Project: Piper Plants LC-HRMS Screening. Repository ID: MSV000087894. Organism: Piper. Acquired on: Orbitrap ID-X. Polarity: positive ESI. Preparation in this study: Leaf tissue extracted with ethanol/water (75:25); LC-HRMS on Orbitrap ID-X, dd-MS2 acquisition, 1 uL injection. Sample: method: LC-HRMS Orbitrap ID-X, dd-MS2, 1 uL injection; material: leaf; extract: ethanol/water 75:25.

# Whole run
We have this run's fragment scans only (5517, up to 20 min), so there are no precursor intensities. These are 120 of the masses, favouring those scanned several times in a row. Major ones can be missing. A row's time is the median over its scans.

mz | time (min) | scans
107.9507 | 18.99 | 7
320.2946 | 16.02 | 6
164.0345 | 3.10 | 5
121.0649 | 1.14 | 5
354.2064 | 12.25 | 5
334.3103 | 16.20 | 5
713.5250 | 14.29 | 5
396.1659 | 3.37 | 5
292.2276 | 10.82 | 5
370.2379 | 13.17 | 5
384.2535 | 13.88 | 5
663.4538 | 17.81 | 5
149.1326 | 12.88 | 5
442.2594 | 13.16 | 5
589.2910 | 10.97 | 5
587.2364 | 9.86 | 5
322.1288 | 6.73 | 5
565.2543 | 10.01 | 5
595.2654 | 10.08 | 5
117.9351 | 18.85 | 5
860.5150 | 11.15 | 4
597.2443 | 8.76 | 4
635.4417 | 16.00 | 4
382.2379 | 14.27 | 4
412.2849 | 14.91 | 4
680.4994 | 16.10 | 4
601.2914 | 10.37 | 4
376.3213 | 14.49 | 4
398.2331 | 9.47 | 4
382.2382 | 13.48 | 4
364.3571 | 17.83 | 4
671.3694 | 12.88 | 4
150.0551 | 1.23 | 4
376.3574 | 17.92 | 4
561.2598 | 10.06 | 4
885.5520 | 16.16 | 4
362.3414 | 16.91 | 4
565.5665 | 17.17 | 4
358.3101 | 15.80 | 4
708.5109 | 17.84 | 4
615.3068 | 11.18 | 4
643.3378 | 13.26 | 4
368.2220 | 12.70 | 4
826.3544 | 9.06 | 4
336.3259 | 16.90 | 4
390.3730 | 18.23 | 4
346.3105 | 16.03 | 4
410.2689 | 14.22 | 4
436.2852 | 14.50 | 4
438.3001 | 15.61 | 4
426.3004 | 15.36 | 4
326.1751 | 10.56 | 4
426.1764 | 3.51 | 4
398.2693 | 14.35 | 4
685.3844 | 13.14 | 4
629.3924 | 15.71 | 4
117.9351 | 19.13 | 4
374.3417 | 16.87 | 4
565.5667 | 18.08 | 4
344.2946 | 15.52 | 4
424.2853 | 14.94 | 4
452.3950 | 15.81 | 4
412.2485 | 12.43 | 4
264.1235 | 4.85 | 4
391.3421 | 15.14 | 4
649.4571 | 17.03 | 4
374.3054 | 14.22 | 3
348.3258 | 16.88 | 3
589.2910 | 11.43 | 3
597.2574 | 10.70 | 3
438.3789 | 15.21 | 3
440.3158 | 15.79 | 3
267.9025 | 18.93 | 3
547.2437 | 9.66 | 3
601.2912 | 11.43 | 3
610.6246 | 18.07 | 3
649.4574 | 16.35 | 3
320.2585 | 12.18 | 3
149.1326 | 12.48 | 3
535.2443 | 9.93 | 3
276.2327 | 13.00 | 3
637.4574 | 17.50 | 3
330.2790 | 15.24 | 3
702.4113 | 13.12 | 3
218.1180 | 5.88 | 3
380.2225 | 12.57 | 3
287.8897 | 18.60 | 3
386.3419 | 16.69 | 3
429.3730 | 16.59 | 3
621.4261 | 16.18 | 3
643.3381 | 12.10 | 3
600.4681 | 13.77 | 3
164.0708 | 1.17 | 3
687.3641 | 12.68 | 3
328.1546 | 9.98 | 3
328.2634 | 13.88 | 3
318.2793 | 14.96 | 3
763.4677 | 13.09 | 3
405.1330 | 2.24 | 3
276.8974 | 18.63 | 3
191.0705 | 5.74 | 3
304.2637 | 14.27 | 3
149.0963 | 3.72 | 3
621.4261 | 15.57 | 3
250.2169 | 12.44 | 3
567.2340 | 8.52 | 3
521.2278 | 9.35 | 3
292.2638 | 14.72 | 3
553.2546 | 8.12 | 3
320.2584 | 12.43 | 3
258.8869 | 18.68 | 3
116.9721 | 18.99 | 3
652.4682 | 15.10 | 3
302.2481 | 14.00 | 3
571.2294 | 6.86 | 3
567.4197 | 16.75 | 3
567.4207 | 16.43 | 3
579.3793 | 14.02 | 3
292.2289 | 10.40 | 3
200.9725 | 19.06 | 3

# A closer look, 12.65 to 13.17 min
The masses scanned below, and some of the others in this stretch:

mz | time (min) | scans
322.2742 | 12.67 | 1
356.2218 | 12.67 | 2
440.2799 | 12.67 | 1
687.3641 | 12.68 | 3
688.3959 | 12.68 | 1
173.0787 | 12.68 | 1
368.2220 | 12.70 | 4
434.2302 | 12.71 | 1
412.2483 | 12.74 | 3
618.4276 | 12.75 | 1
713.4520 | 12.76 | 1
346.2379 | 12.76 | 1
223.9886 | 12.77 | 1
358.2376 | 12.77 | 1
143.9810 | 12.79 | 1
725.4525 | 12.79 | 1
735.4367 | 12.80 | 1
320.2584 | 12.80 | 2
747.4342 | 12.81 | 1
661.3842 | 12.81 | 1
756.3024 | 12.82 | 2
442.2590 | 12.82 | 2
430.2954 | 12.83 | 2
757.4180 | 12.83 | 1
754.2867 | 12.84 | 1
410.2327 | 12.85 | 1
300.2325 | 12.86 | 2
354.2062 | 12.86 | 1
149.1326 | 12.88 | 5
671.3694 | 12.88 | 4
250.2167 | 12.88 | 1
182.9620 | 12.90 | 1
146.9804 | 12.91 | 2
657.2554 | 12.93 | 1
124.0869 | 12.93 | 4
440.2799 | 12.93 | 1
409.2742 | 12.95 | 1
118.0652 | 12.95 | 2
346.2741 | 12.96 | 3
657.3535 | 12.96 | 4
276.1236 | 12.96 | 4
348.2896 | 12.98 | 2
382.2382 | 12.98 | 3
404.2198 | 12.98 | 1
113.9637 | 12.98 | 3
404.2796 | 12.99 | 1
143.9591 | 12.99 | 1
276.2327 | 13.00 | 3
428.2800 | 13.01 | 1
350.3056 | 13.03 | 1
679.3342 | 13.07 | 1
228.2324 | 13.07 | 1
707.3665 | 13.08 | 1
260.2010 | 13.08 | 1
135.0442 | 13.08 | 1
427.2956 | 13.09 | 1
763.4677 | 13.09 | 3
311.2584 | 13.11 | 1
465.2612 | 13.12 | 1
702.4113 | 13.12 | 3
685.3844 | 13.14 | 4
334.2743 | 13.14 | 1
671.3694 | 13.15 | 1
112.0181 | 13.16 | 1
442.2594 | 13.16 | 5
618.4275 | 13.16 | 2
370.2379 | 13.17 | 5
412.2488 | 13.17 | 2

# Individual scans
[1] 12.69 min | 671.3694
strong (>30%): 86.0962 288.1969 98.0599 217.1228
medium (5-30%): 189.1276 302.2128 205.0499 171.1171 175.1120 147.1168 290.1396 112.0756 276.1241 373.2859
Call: Low-mass fragments fit 171.1171 C13H15+, 147.1168 C11H15+, 112.0756 C6H10NO+, 98.0599 C5H8NO+, 86.0962 C5H12N+. No confident formula. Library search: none.

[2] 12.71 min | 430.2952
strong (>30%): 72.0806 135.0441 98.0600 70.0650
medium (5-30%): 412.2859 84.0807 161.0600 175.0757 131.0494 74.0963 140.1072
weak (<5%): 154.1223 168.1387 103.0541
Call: The ion is C26H40NO4+. Likely class: Benzodioxoles.
Fragment ions: 412.2859 C26H38NO3+; 175.0757 C11H11O2+; 161.0600 C10H9O2+; 154.1223 C9H16NO+; 140.1072 C8H14NO+; 135.0441 C8H7O2+; 131.0494 C9H7O+; 98.0600 C5H8NO+; 84.0807 C5H10N+; 74.0963 C4H12N+; 72.0806 C4H10N+; 70.0650 C4H8N+

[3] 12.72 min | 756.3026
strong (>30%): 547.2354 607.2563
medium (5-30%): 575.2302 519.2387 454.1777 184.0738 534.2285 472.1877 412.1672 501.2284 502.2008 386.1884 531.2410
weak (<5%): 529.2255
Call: Formula candidates: C42H46NO12+, score 0.41. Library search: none.

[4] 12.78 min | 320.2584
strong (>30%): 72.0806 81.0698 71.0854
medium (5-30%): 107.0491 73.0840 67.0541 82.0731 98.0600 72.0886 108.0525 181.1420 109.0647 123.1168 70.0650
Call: A weak lead: FA 16:3;O amide of pyrrolidine, C20H33NO2, [M+H]+.
Fragment ions: 123.1168 C9H15+; 109.0647 C7H9O+; 107.0491 C7H7O+; 98.0600 C5H8NO+; 81.0698 C6H9+; 72.0806 C4H10N+; 71.0854 C5H11+; 70.0650 C4H8N+; 67.0541 C5H7+

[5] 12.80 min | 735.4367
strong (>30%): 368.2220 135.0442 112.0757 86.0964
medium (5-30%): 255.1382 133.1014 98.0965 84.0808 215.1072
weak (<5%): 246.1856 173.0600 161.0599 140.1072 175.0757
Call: Best ion formula, uncertain: C46H59N2O6+. Another ion of the same compound would help confirm this.
Fragment ions: 368.2220 C23H30NO3+; 255.1382 C17H19O2+; 246.1856 C16H24NO+; 215.1072 C14H15O2+; 135.0442 C8H7O2+; 133.1014 C10H13+; 112.0757 C6H10NO+; 98.0965 C6H12N+; 86.0964 C5H12N+; 84.0808 C5H10N+

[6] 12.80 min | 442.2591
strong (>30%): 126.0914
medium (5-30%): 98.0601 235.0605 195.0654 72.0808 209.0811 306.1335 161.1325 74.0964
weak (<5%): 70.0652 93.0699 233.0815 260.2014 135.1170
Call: C26H36NO5+; most likely C26H35NO5 as [M+H]+. No structure assigned.
Fragment ions: 306.1335 C16H20NO5+; 235.0605 C12H11O5+; 209.0811 C11H13O4+; 195.0654 C10H11O4+; 161.1325 C12H17+; 126.0914 C7H12NO+; 98.0601 C5H8NO+; 93.0699 C7H9+; 74.0964 C4H12N+; 72.0808 C4H10N+; 70.0652 C4H8N+

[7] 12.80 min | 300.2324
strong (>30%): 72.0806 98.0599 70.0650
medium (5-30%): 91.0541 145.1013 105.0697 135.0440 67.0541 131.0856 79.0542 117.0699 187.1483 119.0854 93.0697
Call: C20H30NO+; most likely C20H29NO as [M+H]+. No structure assigned.
Fragment ions: 187.1483 C14H19+; 145.1013 C11H13+; 131.0856 C10H11+; 119.0854 C9H11+; 117.0699 C9H9+; 105.0697 C8H9+; 98.0599 C5H8NO+; 93.0697 C7H9+; 91.0541 C7H7+; 79.0542 C6H7+; 72.0806 C4H10N+; 70.0650 C4H8N+; 67.0541 C5H7+

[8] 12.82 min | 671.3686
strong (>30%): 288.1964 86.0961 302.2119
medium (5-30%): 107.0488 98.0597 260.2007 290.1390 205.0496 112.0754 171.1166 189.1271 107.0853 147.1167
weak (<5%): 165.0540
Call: Low-mass fragments fit 171.1166 C13H15+, 147.1167 C11H15+, 112.0754 C6H10NO+, 107.0853 C8H11+, 107.0488 C7H7O+, 98.0597 C5H8NO+, 86.0961 C5H12N+. No confident formula. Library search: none.

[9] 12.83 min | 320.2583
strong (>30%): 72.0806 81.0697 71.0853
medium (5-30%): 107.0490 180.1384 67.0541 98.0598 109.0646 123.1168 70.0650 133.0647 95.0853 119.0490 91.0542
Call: A weak lead: FA 16:3;O amide of pyrrolidine, C20H33NO2, [M+H]+.
Fragment ions: 180.1384 C11H18NO+; 133.0647 C9H9O+; 123.1168 C9H15+; 119.0490 C8H7O+; 109.0646 C7H9O+; 107.0490 C7H7O+; 98.0598 C5H8NO+; 95.0853 C7H11+; 91.0542 C7H7+; 81.0697 C6H9+; 72.0806 C4H10N+; 71.0853 C5H11+; 70.0650 C4H8N+; 67.0541 C5H7+

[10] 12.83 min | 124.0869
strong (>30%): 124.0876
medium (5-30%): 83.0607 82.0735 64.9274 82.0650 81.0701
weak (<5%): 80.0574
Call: Low-mass fragments fit 83.0607 C4H7N2+, 82.0650 C5H8N+, 81.0701 C6H9+. No confident formula. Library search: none.

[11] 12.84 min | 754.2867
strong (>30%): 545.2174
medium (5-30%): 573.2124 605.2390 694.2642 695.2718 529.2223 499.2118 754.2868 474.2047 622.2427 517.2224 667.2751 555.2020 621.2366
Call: Mass differences fit C2H4O2 to 694.2642, C5H8O4 to 622.2427. Formula candidates: C42H44NO12+, score 0.51. The first would be C42H43NO12 as [M+H]+. Under C42H44NO12+: assigned product ions: 694.2642 C40H40NO10+, 622.2427 C37H36NO8+, 605.2390 C34H37O10+, 573.2124 C33H33O9+, 555.2020 C33H31O8+, 545.2174 C32H33O8+, 529.2223 C32H33O7+, 517.2224 C31H33O7+, 499.2118 C31H31O6+, 474.2047 C32H28NO3+. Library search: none.

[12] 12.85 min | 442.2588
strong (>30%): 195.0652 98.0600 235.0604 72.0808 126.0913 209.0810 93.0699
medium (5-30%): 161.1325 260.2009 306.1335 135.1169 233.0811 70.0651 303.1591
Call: C26H36NO5+; most likely C26H35NO5 as [M+H]+. No structure assigned.
Fragment ions: 306.1335 C16H20NO5+; 303.1591 C18H23O4+; 260.2009 C17H26NO+; 235.0604 C12H11O5+; 233.0811 C13H13O4+; 209.0810 C11H13O4+; 195.0652 C10H11O4+; 161.1325 C12H17+; 135.1169 C10H15+; 126.0913 C7H12NO+; 98.0600 C5H8NO+; 93.0699 C7H9+; 72.0808 C4H10N+; 70.0651 C4H8N+

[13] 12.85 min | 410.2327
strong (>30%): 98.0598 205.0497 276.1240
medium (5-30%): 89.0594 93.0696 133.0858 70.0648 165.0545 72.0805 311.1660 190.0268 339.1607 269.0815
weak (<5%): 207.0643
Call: Low-mass fragments fit 133.0858 C6H13O3+, 98.0598 C5H8NO+, 93.0696 C7H9+, 89.0594 C4H9O2+, 72.0805 C4H10N+, 70.0648 C4H8N+. No confident formula. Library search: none.

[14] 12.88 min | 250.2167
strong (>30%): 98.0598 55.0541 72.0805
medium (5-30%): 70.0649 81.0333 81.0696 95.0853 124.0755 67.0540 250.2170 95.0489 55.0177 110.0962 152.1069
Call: The ion is C16H28NO+.
Fragment ions: 250.2170 C16H28NO+ (precursor); 152.1069 C9H14NO+; 124.0755 C7H10NO+; 110.0962 C7H12N+; 98.0598 C5H8NO+; 95.0853 C7H11+; 95.0489 C6H7O+; 81.0696 C6H9+; 81.0333 C5H5O+; 72.0805 C4H10N+; 70.0649 C4H8N+; 67.0540 C5H7+; 55.0541 C4H7+; 55.0177 C3H3O+

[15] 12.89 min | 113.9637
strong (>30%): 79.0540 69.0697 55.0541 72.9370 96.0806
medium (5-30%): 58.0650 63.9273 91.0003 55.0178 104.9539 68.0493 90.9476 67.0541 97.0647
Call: No confident formula. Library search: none.

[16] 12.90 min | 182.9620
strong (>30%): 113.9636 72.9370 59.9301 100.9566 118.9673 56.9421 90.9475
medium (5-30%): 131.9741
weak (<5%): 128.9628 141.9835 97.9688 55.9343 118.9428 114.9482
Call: Reads as inorganic or metal-containing ion.

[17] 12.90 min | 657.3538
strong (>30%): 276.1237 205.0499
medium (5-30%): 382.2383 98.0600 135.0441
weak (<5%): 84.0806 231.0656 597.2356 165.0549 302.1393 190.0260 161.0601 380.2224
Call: Low-mass fragments fit 98.0600 C5H8NO+. Formula candidates: C39H49N2O7+, score 0.11. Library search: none.

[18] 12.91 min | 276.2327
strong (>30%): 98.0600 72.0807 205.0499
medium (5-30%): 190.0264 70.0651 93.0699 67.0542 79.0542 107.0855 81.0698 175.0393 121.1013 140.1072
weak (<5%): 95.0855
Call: A weak lead: FA 14:3 amide of pyrrolidine, C18H29NO, [M+H]+.
Fragment ions: 140.1072 C8H14NO+; 121.1013 C9H13+; 107.0855 C8H11+; 98.0600 C5H8NO+; 95.0855 C7H11+; 93.0699 C7H9+; 81.0698 C6H9+; 79.0542 C6H7+; 72.0807 C4H10N+; 70.0651 C4H8N+; 67.0542 C5H7+

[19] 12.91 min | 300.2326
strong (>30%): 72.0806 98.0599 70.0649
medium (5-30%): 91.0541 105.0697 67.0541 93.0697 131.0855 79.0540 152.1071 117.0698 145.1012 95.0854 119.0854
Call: Best ion formula, uncertain: C20H30NO+.
Fragment ions: 152.1071 C9H14NO+; 145.1012 C11H13+; 131.0855 C10H11+; 119.0854 C9H11+; 117.0698 C9H9+; 105.0697 C8H9+; 98.0599 C5H8NO+; 95.0854 C7H11+; 93.0697 C7H9+; 91.0541 C7H7+; 79.0540 C6H7+; 72.0806 C4H10N+; 70.0649 C4H8N+; 67.0541 C5H7+

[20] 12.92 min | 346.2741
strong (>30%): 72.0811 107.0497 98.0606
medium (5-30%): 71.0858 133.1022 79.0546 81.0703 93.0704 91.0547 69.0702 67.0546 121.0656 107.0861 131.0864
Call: C22H36NO2+; most likely C22H35NO2 as [M+H]+. No structure assigned.
Fragment ions: 131.0864 C10H11+; 121.0656 C8H9O+; 107.0861 C8H11+; 107.0497 C7H7O+; 98.0606 C5H8NO+; 93.0704 C7H9+; 91.0547 C7H7+; 81.0703 C6H9+; 79.0546 C6H7+; 72.0811 C4H10N+; 71.0858 C5H11+; 69.0702 C5H9+; 67.0546 C5H7+

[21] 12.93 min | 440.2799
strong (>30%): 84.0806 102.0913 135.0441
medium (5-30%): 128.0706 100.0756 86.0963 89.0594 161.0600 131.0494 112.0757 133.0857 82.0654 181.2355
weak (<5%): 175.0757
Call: Formula candidates: C27H38NO4+, score 0.85. The first would be C27H37NO4 as [M+H]+. Under C27H38NO4+: assigned product ions: 175.0757 C11H11O2+, 161.0600 C10H9O2+, 135.0441 C8H7O2+, 131.0494 C9H7O+, 128.0706 C6H10NO2+, 112.0757 C6H10NO+, 102.0913 C5H12NO+, 100.0756 C5H10NO+, 86.0963 C5H12N+, 84.0806 C5H10N+, 82.0654 C5H8N+. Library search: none.

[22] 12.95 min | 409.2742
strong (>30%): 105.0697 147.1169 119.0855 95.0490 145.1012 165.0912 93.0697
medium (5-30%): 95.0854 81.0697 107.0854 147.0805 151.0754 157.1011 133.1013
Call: C27H37O3+; most likely C27H36O3 as [M+H]+. No structure assigned. Likely class: Prenol lipids.
Possible structures for C27H36O3 [M+H]+ (probability): 0.23 Apo-10'-violaxanthal, CC(C=CC=O)=CC=CC=C(C)C=CC=C(C)C=CC12OC1(C)CC(O)CC2(C)C; 0.05 CC(C=CC=O)=CC=CC=C(C)C=CC=C(C)C1C=C2C(C)(C)CC(O)CC2(C)O1 (in silico); 0.03 CC(=O)CCCC(C)(C)C(=O)C=CC(C)=CC=CC(C)=CC=CC=C(C)C=CC=O; 0.69 something else
Fragment ions: 165.0912 C10H13O2+; 157.1011 C12H13+; 151.0754 C9H11O2+; 147.1169 C11H15+; 147.0805 C10H11O+; 145.1012 C11H13+; 133.1013 C10H13+; 119.0855 C9H11+; 107.0854 C8H11+; 105.0697 C8H9+; 95.0854 C7H11+; 95.0490 C6H7O+; 93.0697 C7H9+; 81.0697 C6H9+

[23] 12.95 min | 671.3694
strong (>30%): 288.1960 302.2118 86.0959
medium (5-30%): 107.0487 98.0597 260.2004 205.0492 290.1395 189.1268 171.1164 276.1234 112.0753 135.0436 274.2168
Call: Low-mass fragments fit 171.1164 C13H15+, 112.0753 C6H10NO+, 98.0597 C5H8NO+, 86.0959 C5H12N+. Formula candidates: C40H51N2O7+, score 0.13. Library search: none.

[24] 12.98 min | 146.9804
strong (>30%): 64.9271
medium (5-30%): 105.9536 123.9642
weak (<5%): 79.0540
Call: Reads as inorganic or metal-containing ion. A better scan would help confirm this.

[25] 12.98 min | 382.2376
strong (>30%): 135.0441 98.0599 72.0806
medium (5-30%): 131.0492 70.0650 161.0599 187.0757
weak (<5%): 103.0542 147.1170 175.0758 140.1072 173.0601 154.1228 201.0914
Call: The ion is C24H32NO3+. Likely class: Benzodioxoles.
Fragment ions: 187.0757 C12H11O2+; 161.0599 C10H9O2+; 135.0441 C8H7O2+; 131.0492 C9H7O+; 98.0599 C5H8NO+; 72.0806 C4H10N+; 70.0650 C4H8N+

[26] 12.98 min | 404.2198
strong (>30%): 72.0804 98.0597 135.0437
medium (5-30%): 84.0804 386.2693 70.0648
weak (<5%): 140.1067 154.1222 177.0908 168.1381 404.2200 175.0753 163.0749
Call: Tentatively O=C(C=CC=CCCCCCCC=Cc1ccc2c(c1)OCO2)N1CCCC1 or a related isomer (C24H31NO3, [M+Na]+). Likely class: Benzodioxoles. Another ion of the same compound would help confirm this.
Fragment ions: 404.2200 C24H31NNaO3+ (precursor); 140.1067 C8H14NO+; 135.0437 C8H7O2+; 98.0597 C5H8NO+; 84.0804 C5H10N+; 72.0804 C4H10N+; 70.0648 C4H8N+

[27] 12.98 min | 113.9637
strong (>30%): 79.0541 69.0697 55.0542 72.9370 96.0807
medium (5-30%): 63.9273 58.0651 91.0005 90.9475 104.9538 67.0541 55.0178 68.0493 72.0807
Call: No confident formula. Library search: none.

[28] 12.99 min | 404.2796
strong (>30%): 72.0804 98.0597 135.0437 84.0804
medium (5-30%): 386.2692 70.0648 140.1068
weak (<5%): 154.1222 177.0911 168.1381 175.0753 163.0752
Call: C24H38NO4+; most likely C24H37NO4 as [M+H]+. No structure assigned. Likely class: Benzodioxoles.
Fragment ions: 386.2692 C24H36NO3+; 154.1222 C9H16NO+; 140.1068 C8H14NO+; 135.0437 C8H7O2+; 98.0597 C5H8NO+; 84.0804 C5H10N+; 72.0804 C4H10N+; 70.0648 C4H8N+

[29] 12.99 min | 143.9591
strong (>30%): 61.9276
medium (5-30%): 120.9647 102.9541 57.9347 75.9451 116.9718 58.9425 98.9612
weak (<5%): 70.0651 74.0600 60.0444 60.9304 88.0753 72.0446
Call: Reads as inorganic or metal-containing ion.

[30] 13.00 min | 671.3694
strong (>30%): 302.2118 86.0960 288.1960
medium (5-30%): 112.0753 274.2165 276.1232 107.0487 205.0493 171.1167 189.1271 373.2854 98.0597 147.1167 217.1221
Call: Low-mass fragments fit 171.1167 C13H15+, 147.1167 C11H15+, 112.0753 C6H10NO+, 98.0597 C5H8NO+, 86.0960 C5H12N+. Formula candidates: C40H51N2O7+, score 0.13. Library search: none.

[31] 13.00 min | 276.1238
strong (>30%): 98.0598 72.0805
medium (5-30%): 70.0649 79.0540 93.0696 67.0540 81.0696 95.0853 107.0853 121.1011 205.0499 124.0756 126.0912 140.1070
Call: Tentatively COc1cc2c(cc1C=CC(=O)N1CCCC1)OCO2 or a related isomer (C15H17NO4, [M+H]+).
Possible structures for C15H17NO4 [M+H]+ (probability): 0.42 COc1cc2c(cc1C=CC(=O)N1CCCC1)OCO2; 0.58 something else
Fragment ions: 205.0499 C11H9O4+; 140.1070 C8H14NO+; 126.0912 C7H12NO+; 124.0756 C7H10NO+; 121.1011 C9H13+; 107.0853 C8H11+; 98.0598 C5H8NO+; 95.0853 C7H11+; 93.0696 C7H9+; 81.0696 C6H9+; 79.0540 C6H7+; 72.0805 C4H10N+; 70.0649 C4H8N+; 67.0540 C5H7+

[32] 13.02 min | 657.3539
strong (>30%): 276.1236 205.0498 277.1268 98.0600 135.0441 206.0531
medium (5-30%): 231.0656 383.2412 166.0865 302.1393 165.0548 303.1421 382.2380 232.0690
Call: Tentatively CNC1C=CC2C(CC=CC2c2cc(C3CCC4C(O)CC(c5c(CO)c(O)c(O)c(OC)c5CC5=CN=CC5)OC4C3)ccc2O)C1 (C39H48N2O7, [M+H]+). Another ion of the same compound would help confirm this.
Fragment ions: 383.2412 C21H35O6+; 382.2380 C24H32NO3+; 302.1393 C17H20NO4+; 276.1236 C15H18NO4+; 232.0690 C8H12N2O6+•; 231.0656 C13H11O4+; 205.0498 C11H9O4+; 166.0865 C9H12NO2+; 165.0548 C9H9O3+; 135.0441 C8H7O2+; 98.0600 C5H8NO+

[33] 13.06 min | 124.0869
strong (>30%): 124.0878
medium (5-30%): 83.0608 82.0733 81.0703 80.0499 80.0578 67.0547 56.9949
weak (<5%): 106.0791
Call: Low-mass fragments fit 83.0608 C4H7N2+, 81.0703 C6H9+, 80.0499 C5H6N+, 67.0547 C5H7+. No confident formula. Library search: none.

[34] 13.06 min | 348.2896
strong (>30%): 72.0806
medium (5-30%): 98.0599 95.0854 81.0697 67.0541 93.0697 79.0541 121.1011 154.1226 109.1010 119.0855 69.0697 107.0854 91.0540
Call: The ion is C22H38NO2+.
Fragment ions: 154.1226 C9H16NO+; 121.1011 C9H13+; 119.0855 C9H11+; 109.1010 C8H13+; 107.0854 C8H11+; 98.0599 C5H8NO+; 95.0854 C7H11+; 93.0697 C7H9+; 91.0540 C7H7+; 81.0697 C6H9+; 79.0541 C6H7+; 72.0806 C4H10N+; 69.0697 C5H9+; 67.0541 C5H7+

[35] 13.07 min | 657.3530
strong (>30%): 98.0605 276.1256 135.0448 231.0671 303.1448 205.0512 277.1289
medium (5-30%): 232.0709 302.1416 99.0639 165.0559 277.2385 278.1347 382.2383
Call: Tentatively CNC1C=CC2C(CC=CC2c2cc(C3CCC4C(O)CC(c5c(CO)c(O)c(O)c(OC)c5CC5=CN=CC5)OC4C3)ccc2O)C1 (C39H48N2O7, [M+H]+). Likely class: Diarylheptanoids. Another ion of the same compound would help confirm this.
Fragment ions: 382.2383 C24H32NO3+; 303.1448 C14H23O7+; 302.1416 C20H18N2O+•; 277.1289 C12H21O7+; 276.1256 C18H16N2O+•; 231.0671 C16H9NO+•; 135.0448 C8H7O2+; 98.0605 C5H8NO+

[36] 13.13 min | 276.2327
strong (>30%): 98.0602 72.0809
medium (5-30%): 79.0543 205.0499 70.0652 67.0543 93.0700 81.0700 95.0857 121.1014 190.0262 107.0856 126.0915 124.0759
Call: A weak lead: FA 14:3 amide of pyrrolidine, C18H29NO, [M+H]+.
Fragment ions: 126.0915 C7H12NO+; 124.0759 C7H10NO+; 121.1014 C9H13+; 107.0856 C8H11+; 98.0602 C5H8NO+; 95.0857 C7H11+; 93.0700 C7H9+; 81.0700 C6H9+; 79.0543 C6H7+; 72.0809 C4H10N+; 70.0652 C4H8N+; 67.0543 C5H7+

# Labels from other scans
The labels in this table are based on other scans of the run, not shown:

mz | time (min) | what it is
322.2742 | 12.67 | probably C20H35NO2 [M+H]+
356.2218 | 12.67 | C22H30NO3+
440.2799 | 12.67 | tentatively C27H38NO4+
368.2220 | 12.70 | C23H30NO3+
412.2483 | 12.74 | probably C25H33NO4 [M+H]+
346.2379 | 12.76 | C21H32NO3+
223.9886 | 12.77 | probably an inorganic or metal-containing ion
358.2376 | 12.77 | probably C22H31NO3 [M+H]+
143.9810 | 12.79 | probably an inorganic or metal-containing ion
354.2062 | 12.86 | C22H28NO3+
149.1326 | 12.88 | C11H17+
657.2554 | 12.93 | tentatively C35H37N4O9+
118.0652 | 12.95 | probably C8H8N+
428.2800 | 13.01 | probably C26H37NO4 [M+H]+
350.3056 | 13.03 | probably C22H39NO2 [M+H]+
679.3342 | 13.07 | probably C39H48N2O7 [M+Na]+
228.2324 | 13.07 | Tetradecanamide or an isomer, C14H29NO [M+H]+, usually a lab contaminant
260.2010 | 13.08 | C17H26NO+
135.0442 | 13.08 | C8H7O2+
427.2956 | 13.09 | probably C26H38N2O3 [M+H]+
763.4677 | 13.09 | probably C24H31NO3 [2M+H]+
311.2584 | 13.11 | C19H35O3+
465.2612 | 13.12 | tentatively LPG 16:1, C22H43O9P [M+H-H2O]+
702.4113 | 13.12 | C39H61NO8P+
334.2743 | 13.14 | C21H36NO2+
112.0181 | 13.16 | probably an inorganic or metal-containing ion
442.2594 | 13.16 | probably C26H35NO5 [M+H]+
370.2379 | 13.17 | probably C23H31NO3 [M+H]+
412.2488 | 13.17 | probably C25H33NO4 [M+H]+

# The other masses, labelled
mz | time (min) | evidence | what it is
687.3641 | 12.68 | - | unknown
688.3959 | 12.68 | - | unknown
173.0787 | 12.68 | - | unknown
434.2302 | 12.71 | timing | probably [M+Na]+ of the molecule that gives 412.2483 (C25H33NO4)
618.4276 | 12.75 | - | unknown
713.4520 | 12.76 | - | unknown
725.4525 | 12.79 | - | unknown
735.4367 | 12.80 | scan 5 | tentatively C46H59N2O6+
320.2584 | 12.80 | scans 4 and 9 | tentatively FA 16:3;O amide of pyrrolidine, C20H33NO2 [M+H]+
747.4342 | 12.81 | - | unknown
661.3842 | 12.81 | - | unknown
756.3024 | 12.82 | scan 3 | unknown
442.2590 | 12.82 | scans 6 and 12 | probably C26H35NO5 [M+H]+
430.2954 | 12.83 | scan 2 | C26H40NO4+
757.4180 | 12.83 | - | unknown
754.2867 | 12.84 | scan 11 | unknown
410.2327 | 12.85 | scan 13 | unknown
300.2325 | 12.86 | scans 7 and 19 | probably C20H29NO [M+H]+
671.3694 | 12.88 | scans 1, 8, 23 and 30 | unknown
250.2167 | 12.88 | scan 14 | C16H28NO+
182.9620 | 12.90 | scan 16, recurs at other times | probably an inorganic or metal-containing ion (perhaps background, or a peak's tail)
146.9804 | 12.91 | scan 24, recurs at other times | probably an inorganic or metal-containing ion (perhaps background, or a peak's tail)
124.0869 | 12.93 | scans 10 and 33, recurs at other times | unknown (perhaps background, or a peak's tail)
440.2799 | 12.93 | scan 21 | unknown
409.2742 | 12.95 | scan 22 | probably C27H36O3 [M+H]+
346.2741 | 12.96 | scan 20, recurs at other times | probably C22H35NO2 [M+H]+ (perhaps background, or a peak's tail)
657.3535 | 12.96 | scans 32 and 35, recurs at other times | tentatively CNC1C=CC2C(CC=CC2c2cc(C3CCC4C(O)CC(c5c(CO)c(O)c(O)c(OC)c5CC5=CN=CC5)OC4C3)ccc2O)C1, C39H48N2O7 [M+H]+ (perhaps background, or a peak's tail)
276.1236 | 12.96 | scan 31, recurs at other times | tentatively COc1cc2c(cc1C=CC(=O)N1CCCC1)OCO2 or an isomer, C15H17NO4 [M+H]+ (perhaps background, or a peak's tail)
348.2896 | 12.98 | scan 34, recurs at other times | C22H38NO2+ (perhaps background, or a peak's tail)
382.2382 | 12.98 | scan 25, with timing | probably [M+H]+ of the molecule that gives 404.2198 (tentatively O=C(C=CC=CCCCCCCC=Cc1ccc2c(c1)OCO2)N1CCCC1 or an isomer)
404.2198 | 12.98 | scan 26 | tentatively O=C(C=CC=CCCCCCCC=Cc1ccc2c(c1)OCO2)N1CCCC1 or an isomer, C24H31NO3 [M+Na]+
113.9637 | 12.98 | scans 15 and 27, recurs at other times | unknown (perhaps background, or a peak's tail)
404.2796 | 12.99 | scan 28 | probably C24H37NO4 [M+H]+
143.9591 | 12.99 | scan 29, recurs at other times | probably an inorganic or metal-containing ion (perhaps background, or a peak's tail)
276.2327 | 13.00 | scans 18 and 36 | tentatively FA 14:3 amide of pyrrolidine, C18H29NO [M+H]+
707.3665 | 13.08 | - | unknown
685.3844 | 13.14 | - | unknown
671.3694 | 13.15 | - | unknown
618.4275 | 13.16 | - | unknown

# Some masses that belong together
- At 12.74 min, 2 masses probably come from one molecule, C25H33NO4: 412.2483 [M+H]+ and 434.2302 [M+Na]+.
- At 12.98 min, 2 masses probably come from one molecule, tentatively O=C(C=CC=CCCCCCCC=Cc1ccc2c(c1)OCO2)N1CCCC1 or an isomer (C24H31NO3): 404.2198 [M+Na]+ and 382.2382 [M+H]+.